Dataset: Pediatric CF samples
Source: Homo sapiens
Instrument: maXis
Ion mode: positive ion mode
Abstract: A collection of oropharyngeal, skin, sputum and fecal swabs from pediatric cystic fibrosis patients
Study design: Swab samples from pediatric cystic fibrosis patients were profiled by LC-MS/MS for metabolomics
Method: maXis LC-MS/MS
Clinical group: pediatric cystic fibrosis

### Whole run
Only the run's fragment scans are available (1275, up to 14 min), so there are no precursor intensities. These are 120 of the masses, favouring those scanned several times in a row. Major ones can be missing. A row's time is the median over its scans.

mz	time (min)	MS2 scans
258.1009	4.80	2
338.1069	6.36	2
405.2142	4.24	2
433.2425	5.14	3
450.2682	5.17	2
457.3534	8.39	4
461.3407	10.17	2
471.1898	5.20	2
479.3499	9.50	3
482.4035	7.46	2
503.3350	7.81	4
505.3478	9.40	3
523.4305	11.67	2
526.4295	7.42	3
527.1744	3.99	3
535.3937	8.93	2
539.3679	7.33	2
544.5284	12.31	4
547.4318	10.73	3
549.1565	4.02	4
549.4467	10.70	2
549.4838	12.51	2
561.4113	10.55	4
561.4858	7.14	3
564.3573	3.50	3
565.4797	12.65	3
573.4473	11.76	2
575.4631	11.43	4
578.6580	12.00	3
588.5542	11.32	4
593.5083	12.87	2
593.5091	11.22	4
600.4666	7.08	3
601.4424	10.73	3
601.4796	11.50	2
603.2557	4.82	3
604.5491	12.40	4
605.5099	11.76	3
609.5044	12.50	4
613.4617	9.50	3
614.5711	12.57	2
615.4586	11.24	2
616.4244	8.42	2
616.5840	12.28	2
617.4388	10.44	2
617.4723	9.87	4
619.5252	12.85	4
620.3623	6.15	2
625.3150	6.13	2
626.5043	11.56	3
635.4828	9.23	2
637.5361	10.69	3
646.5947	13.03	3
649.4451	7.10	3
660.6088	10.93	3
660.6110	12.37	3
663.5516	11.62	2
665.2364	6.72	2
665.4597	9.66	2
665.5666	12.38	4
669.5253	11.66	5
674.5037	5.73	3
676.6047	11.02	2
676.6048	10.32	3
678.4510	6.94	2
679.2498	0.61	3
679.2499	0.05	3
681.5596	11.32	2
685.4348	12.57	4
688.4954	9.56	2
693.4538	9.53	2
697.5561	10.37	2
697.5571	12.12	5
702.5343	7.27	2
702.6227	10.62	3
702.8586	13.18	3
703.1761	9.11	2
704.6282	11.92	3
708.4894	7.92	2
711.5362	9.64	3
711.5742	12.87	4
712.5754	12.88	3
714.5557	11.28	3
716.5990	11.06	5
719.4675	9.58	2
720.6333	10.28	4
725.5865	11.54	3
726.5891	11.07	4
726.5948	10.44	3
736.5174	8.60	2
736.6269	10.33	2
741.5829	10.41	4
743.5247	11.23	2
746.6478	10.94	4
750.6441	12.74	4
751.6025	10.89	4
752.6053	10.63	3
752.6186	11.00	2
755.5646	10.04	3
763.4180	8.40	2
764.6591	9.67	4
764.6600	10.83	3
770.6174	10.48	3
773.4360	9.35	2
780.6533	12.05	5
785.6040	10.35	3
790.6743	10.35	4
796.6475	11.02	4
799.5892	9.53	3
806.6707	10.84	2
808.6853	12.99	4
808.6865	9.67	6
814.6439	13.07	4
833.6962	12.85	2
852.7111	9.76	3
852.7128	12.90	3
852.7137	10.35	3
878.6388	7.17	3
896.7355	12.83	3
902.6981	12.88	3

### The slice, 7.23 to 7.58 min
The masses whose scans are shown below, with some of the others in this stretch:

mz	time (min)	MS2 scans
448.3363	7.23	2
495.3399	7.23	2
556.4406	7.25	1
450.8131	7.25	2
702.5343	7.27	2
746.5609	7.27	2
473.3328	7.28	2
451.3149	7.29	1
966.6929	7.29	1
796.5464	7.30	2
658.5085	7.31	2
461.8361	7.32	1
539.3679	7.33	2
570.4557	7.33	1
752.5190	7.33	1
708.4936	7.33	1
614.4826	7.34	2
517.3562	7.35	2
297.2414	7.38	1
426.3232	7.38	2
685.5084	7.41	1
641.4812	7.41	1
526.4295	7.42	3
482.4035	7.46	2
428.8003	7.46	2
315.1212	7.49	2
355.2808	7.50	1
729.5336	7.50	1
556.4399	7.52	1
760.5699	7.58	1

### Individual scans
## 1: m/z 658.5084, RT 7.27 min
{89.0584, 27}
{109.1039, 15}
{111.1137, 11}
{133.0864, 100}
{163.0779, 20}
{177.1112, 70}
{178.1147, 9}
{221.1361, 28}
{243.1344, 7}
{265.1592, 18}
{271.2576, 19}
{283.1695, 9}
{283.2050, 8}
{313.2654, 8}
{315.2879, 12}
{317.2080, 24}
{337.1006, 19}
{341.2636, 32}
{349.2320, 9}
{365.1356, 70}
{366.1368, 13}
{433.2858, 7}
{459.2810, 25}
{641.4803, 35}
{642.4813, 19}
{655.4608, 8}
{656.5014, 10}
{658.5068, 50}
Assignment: Ion formula C33H72NO11+; adduct and structure open. A better scan would help confirm this.

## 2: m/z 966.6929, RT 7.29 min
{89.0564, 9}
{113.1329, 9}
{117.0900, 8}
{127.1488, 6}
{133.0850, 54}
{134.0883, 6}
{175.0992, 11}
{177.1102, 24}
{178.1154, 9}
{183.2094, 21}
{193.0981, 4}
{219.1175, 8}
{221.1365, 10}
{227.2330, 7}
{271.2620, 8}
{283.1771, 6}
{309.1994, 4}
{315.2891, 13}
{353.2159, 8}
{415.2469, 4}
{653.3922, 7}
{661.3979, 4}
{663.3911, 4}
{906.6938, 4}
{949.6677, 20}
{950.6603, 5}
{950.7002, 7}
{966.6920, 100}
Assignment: Mass differences fit NH3 to 949.6677. Small ions: 113.1329 C8H17+.

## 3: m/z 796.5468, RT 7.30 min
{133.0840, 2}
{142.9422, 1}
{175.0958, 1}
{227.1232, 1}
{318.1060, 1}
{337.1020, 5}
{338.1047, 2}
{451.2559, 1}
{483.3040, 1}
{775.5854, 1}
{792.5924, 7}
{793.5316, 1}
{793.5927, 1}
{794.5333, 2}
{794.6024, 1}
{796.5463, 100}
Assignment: Ion formula probably C44H79NO9P+. A better scan would help confirm this.

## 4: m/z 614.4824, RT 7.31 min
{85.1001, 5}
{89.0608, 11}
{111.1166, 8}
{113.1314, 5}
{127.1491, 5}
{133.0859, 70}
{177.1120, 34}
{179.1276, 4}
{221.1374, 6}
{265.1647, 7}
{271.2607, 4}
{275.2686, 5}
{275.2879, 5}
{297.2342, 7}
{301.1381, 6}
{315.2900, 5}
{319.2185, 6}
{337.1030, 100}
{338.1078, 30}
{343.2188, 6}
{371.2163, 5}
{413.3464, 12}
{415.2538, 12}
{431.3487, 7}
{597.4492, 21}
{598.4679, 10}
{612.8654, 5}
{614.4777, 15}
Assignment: Ion formula probably C31H68NO10+.

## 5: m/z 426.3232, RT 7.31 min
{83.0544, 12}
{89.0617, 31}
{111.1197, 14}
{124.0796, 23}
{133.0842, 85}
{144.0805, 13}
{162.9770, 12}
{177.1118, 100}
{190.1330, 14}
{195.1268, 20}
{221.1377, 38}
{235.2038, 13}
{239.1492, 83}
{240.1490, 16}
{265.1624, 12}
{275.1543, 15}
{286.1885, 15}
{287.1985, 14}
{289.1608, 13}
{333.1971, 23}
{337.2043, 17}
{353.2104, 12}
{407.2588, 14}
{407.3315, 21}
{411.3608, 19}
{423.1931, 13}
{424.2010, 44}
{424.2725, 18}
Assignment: Small ions: 144.0805 C10H10N+.

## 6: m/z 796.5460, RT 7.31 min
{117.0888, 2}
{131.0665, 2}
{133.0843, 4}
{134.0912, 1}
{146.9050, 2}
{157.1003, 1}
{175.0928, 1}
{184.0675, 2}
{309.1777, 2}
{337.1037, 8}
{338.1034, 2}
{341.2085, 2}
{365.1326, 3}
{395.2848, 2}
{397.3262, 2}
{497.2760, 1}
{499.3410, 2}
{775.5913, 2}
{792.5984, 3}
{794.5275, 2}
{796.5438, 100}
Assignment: Ion formula probably C44H79NO9P+. A better scan would help confirm this.

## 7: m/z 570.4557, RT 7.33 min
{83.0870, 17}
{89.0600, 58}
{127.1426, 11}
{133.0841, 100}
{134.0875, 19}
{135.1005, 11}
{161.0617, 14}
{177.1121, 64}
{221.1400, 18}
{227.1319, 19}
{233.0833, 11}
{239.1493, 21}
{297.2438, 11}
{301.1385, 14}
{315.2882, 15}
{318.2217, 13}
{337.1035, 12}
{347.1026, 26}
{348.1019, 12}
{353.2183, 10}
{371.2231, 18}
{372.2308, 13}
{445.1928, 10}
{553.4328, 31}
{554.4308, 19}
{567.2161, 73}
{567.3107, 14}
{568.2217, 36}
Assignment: Ion formula C29H64NO9+; adduct and structure open. A better scan would help confirm this. Much of the strong signal is not assigned to this ion.

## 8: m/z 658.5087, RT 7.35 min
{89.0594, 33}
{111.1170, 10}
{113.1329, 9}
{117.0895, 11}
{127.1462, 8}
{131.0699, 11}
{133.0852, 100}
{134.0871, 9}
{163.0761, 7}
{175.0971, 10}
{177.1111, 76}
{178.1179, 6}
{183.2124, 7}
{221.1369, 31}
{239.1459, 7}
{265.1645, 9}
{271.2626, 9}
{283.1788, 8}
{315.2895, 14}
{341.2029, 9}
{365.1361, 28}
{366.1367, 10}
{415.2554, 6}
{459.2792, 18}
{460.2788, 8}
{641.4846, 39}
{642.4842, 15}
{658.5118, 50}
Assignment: [M+NH4]+ of C33H68O11; a weak lead is C13-Alcohol-10-ethoxylate, CCCCCCCCCCCCCOCCOCCOCCOCCOCCOCCOCCOCCOCCOCCO or something close to it. Class: Organooxygen compounds.
Peaks:
- 658.5118 C33H72NO11+ (precursor)
- 641.4846 C33H69O11+ (loss of NH3)
- 459.2792 C20H43O11+ (loss of C13H29N)
- 315.2895 C19H39O3+
- 271.2626 C17H35O2+
- 265.1645 C12H25O6+
- 221.1369 C10H21O5+
- 177.1111 C8H17O4+
- 133.0852 C6H13O3+
- 131.0699 C6H11O3+
- 113.1329 C8H17+
- 111.1170 C8H15+
- 89.0594 C4H9O2+
Possible structures for C33H68O11 [M+NH4]+ (probability):
- C13-Alcohol-10-ethoxylate, CCCCCCCCCCCCCOCCOCCOCCOCCOCCOCCOCCOCCOCCOCCO, p=0.40
- CC(C)CCCCCCCCCCOCCOCCOCCOCCOCCOCCOCCOCCOCCOCCO, p=0.07
- other, p=0.53

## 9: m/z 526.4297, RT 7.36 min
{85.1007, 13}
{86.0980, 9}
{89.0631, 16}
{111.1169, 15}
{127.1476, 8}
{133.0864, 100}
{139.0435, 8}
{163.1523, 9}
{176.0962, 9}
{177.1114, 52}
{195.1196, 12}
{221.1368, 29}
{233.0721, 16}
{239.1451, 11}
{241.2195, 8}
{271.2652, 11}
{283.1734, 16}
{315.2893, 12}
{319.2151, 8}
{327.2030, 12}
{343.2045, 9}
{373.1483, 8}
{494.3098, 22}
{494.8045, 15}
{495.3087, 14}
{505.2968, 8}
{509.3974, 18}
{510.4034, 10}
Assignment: Ion formula probably C27H60NO8+. Class: Organooxygen compounds.
Peaks:
- 283.1734 C12H27O7+
- 127.1476 C9H19+
- 111.1169 C8H15+
- 85.1007 C6H13+
Possible structures for C27H56O8 [M+NH4]+ (probability):
- CCCCCCCCCCCCCOCCOCCOCCOCCOCCOCCOCCO, p=0.07
- CC(C)CCCCCCCCCCOCCOCCOCCOCCOCCOCCOCCO, p=0.04
- other, p=0.89

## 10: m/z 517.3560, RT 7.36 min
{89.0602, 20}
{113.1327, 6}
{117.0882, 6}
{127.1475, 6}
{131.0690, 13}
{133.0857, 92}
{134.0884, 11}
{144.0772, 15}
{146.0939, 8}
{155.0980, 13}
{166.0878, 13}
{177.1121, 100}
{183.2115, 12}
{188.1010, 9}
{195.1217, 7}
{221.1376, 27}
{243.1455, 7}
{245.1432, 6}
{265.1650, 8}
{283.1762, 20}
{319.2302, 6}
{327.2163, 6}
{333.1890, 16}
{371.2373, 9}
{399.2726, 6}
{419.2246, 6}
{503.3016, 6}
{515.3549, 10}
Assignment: Small ions: 133.0857 C6H13O3+, 127.1475 C9H19+, 113.1327 C8H17+, 89.0602 C4H9O2+. Possible markers: 133.0857 (polyethylene glycol unit), 89.0602 (polyethylene glycol unit).

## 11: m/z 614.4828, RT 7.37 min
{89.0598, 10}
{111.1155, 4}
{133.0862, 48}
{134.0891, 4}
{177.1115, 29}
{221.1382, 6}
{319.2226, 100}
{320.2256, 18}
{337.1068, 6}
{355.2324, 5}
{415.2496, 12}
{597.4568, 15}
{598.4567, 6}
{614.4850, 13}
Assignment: C31H68NO10+; most likely C31H64O10 as [M+NH4]+. No structure assigned. Much of the strong signal is not assigned to this ion.

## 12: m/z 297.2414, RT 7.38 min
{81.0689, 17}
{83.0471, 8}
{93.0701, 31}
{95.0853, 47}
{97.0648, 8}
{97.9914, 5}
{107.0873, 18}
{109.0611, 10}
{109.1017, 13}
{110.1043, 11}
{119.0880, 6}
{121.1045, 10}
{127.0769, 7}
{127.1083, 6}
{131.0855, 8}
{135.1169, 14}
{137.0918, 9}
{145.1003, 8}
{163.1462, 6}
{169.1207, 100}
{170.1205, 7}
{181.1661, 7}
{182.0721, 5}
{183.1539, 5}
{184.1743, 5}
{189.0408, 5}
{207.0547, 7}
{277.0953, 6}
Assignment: Ion formula C18H33O3+; adduct and structure open.

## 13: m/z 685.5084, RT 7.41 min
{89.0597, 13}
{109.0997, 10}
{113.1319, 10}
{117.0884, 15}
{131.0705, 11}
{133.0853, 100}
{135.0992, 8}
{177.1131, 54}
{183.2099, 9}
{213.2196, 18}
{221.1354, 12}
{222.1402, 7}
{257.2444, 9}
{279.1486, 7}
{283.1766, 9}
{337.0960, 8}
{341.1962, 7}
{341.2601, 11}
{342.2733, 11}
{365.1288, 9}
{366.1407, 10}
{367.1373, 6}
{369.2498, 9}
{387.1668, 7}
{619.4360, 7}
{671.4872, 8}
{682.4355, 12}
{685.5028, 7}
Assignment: Ion formula probably C35H73O12+. Class: Organooxygen compounds. A better scan would help confirm this.
Peaks:
- 685.5028 C35H73O12+ (precursor)
- 341.1962 C18H29O6+
- 213.2196 C14H29O+
- 183.2099 C13H27+
- 133.0853 C6H13O3+
- 131.0705 C6H11O3+
- 113.1319 C8H17+
- 89.0597 C4H9O2+
Possible structures for C35H72O12 [M+H]+ (probability):
- CCCCCCCCCCCCCOCCOCCOCCOCCOCCOCCOCCOCCOCCOCCOCCO, p=0.24
- other, p=0.76

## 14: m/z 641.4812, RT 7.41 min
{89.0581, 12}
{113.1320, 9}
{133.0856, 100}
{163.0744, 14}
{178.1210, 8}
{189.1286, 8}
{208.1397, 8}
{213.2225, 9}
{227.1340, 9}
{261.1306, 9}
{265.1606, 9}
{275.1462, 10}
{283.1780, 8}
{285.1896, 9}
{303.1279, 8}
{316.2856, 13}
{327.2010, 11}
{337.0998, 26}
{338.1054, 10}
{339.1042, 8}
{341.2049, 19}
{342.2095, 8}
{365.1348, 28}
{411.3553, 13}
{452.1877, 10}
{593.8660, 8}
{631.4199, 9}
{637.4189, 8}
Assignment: Ion formula probably C33H69O11+. A better scan would help confirm this.

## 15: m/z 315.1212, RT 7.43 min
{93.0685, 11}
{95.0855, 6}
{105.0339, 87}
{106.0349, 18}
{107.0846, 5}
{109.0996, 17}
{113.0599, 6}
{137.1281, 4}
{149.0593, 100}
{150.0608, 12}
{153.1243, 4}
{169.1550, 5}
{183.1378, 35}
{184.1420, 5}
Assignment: Likely Diethylene glycol dibenzoate, O=C(OCCOCCOC(=O)c1ccccc1)c1ccccc1 or a close isomer (C18H18O5, [M+H]+). Class: Benzene and substituted derivatives.
Peaks:
- 149.0593 C9H9O2+ (loss of C9H10O3)
- 113.0599 C6H9O2+
- 107.0846 C8H11+
- 105.0339 C7H5O+
- 95.0855 C7H11+
Possible structures for C18H18O5 [M+H]+ (probability):
- Diethylene glycol dibenzoate, O=C(OCCOCCOC(=O)c1ccccc1)c1ccccc1, p=0.43
- 2-[2-(2-benzoyloxyethoxy)ethyl]benzoic acid, O=C(OCCOCCc1ccccc1C(=O)O)c1ccccc1, p=0.05
- other, p=0.52

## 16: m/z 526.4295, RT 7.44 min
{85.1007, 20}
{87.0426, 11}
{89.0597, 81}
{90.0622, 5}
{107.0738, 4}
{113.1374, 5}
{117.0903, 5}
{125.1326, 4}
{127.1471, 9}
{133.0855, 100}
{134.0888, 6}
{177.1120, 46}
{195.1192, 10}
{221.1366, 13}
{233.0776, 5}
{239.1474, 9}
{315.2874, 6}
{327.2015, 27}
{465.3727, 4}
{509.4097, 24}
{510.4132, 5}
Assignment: C27H60NO8+; most likely C27H56O8 as [M+NH4]+. No structure assigned. Class: Organooxygen compounds.
Peaks:
- 327.2015 C14H31O8+ (loss of C13H29N)
- 239.1474 C10H23O6+
- 127.1471 C9H19+
- 125.1326 C9H17+
- 117.0903 C6H13O2+
- 85.1007 C6H13+
Possible structures for C27H56O8 [M+NH4]+ (probability):
- CCCCCCCCCCCCCOCCOCCOCCOCCOCCOCCOCCO, p=0.19
- CCCCCCCCCCCC(C)OCCOCCOCCOCCOCCOCCOCCO (in silico), p=0.10
- other, p=0.71

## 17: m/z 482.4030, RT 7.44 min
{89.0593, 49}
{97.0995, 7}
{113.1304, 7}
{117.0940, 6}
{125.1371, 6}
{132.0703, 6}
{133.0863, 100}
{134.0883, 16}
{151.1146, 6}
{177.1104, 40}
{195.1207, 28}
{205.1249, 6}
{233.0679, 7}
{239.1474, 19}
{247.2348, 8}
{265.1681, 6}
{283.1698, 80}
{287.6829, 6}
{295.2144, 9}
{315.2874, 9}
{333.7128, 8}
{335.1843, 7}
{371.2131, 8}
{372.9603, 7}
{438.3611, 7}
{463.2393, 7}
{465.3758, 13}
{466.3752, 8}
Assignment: C25H56NO7+; most likely C25H52O7 as [M+NH4]+. No structure assigned. Class: Organooxygen compounds. A better scan would help confirm this.
Peaks:
- 465.3758 C25H53O7+ (loss of NH3)
- 239.1474 C10H23O6+

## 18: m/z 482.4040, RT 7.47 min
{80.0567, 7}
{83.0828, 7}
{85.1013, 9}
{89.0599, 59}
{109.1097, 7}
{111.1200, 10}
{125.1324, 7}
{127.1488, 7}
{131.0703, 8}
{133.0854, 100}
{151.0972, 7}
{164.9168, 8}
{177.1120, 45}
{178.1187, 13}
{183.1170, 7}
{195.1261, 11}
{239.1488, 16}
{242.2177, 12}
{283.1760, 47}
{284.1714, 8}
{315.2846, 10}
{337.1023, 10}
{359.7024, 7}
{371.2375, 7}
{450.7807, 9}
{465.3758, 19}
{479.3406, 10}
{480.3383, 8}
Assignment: C25H56NO7+; most likely C25H52O7 as [M+NH4]+. No structure assigned. Class: Organooxygen compounds. A better scan would help confirm this.
Peaks:
- 465.3758 C25H53O7+ (loss of NH3)
- 239.1488 C10H23O6+
- 183.1170 C14H15+
- 131.0703 C6H11O3+
- 125.1324 C9H17+
- 85.1013 C6H13+

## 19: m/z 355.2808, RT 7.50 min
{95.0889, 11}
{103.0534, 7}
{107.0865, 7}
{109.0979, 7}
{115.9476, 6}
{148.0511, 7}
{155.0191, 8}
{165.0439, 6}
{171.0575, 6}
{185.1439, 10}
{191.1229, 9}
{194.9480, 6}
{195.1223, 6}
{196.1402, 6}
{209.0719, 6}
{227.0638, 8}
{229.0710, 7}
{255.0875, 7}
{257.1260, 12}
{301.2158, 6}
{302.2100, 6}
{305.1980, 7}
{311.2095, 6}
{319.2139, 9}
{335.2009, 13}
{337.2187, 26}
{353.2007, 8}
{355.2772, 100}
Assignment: Small ions: 103.0534 C8H7+.

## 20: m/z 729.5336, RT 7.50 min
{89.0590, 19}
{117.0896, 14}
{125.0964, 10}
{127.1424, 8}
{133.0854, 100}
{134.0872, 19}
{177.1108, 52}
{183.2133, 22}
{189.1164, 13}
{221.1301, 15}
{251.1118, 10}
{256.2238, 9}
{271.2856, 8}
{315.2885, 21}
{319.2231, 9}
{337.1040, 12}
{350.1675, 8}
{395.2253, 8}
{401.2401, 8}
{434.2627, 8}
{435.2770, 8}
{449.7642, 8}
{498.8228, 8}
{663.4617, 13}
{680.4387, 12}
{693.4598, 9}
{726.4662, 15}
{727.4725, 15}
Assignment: C37H77O13+; most likely C37H76O13 as [M+H]+. No structure assigned. Class: Organooxygen compounds.
Peaks:
- 395.2253 C18H35O9+
- 315.2885 C19H39O3+
- 251.1118 C10H19O7+
- 177.1108 C8H17O4+
- 133.0854 C6H13O3+
- 125.0964 C8H13O+
- 89.0590 C4H9O2+
Possible structures for C37H76O13 [M+H]+ (probability):
- CCCCCCCCCCCCCOCCOCCOCCOCCOCCOCCOCCOCCOCCOCCOCCOCCO, p=0.14
- CC(C)CCCCCCCCCCOCCOCCOCCOCCOCCOCCOCCOCCOCCOCCOCCOCCO, p=0.05
- other, p=0.81

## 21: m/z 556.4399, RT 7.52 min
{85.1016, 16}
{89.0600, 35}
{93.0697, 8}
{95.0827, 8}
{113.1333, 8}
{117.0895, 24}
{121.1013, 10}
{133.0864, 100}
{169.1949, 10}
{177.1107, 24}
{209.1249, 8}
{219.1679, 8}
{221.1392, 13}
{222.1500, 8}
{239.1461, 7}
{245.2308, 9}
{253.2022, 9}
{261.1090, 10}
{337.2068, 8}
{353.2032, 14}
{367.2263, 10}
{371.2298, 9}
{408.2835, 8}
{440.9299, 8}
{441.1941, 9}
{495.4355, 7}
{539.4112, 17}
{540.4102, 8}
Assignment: C28H62NO9+; most likely C28H58O9 as [M+NH4]+. No structure assigned. Class: Organooxygen compounds.
Peaks:
- 540.4102 C27H58NO9+ (loss of CH4)
- 539.4112 C28H59O9+ (loss of NH3)
- 221.1392 C13H19NO2+•
- 177.1107 C8H17O4+
- 169.1949 C12H25+
- 133.0864 C6H13O3+
- 121.1013 C9H13+
- 93.0697 C7H9+
- 89.0600 C4H9O2+
- 85.1016 C6H13+
Possible structures for C28H58O9 [M+NH4]+ (probability):
- Octaethylene glycol monododecyl ether, CCCCCCCCCCCCOCCOCCOCCOCCOCCOCCOCCOCCO, p=0.49
- CCCCCCOCCOCCOCCOCCOCCOCCOCCOCCOCCCCCC, p=0.04
- CCCCCCCCCCCCC(O)COCCOCCOCCOCCOCCOCCOCCO, p=0.03
- other, p=0.44

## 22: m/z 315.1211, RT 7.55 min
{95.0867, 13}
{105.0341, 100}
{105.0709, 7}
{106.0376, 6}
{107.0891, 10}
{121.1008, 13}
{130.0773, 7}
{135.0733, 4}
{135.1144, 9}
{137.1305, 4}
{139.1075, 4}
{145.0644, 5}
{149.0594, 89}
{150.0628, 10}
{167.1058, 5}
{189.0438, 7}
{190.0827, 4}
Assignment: Tentatively Diethylene glycol dibenzoate, O=C(OCCOCCOC(=O)c1ccccc1)c1ccccc1 (C18H18O5, [M+H]+). Class: Benzene and substituted derivatives.
Peaks:
- 167.1058 C10H15O2+ (loss of C8H4O3)
- 149.0594 C9H9O2+ (loss of C9H10O3)
- 145.0644 C10H9O+ (loss of C8H10O4)
- 121.1008 C9H13+ (loss of C9H6O5)
- 105.0341 C7H5O+
Possible structures for C18H18O5 [M+H]+ (probability):
- Diethylene glycol dibenzoate, O=C(OCCOCCOC(=O)c1ccccc1)c1ccccc1, p=0.52
- 2-[2-(2-benzoyloxyethoxy)ethyl]benzoic acid, O=C(OCCOCCc1ccccc1C(=O)O)c1ccccc1, p=0.07
- other, p=0.41

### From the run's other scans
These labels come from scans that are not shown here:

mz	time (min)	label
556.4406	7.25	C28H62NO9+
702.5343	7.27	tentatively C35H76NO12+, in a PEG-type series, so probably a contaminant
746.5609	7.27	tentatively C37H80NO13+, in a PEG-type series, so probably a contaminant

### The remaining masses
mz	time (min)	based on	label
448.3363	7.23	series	probably a PEG-type polymer or detergent, one of a series 44.026 Da apart in neutral mass
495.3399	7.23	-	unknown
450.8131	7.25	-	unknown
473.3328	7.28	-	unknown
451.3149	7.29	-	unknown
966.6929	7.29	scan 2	unknown
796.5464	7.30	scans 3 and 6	tentatively C44H79NO9P+
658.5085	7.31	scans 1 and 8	tentatively C13-Alcohol-10-ethoxylate or an isomer, C33H68O11 [M+NH4]+, usually a lab contaminant
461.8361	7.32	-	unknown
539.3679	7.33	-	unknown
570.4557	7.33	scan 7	probably C29H64NO9+ (the spectrum may be mixed), in a PEG-type series, so probably a contaminant
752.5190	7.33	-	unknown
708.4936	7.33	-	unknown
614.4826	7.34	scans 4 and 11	probably C31H64O10 [M+NH4]+ (the spectrum may be mixed), in a PEG-type series, so probably a contaminant
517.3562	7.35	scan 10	unknown
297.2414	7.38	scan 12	probably C18H33O3+
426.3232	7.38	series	probably a PEG-type polymer or detergent, one of a series 44.026 Da apart in neutral mass
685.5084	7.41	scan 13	tentatively C35H73O12+
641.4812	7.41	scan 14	tentatively C33H69O11+
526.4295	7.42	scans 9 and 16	probably C27H56O8 [M+NH4]+, in a PEG-type series, so probably a contaminant
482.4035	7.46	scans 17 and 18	probably C25H52O7 [M+NH4]+, in a PEG-type series, so probably a contaminant
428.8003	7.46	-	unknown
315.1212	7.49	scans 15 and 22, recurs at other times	likely Diethylene glycol dibenzoate or an isomer, C18H18O5 [M+H]+, usually a lab contaminant (perhaps background, or a peak's tail)
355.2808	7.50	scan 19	unknown
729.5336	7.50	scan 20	probably C37H76O13 [M+H]+
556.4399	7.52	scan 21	probably C28H58O9 [M+NH4]+
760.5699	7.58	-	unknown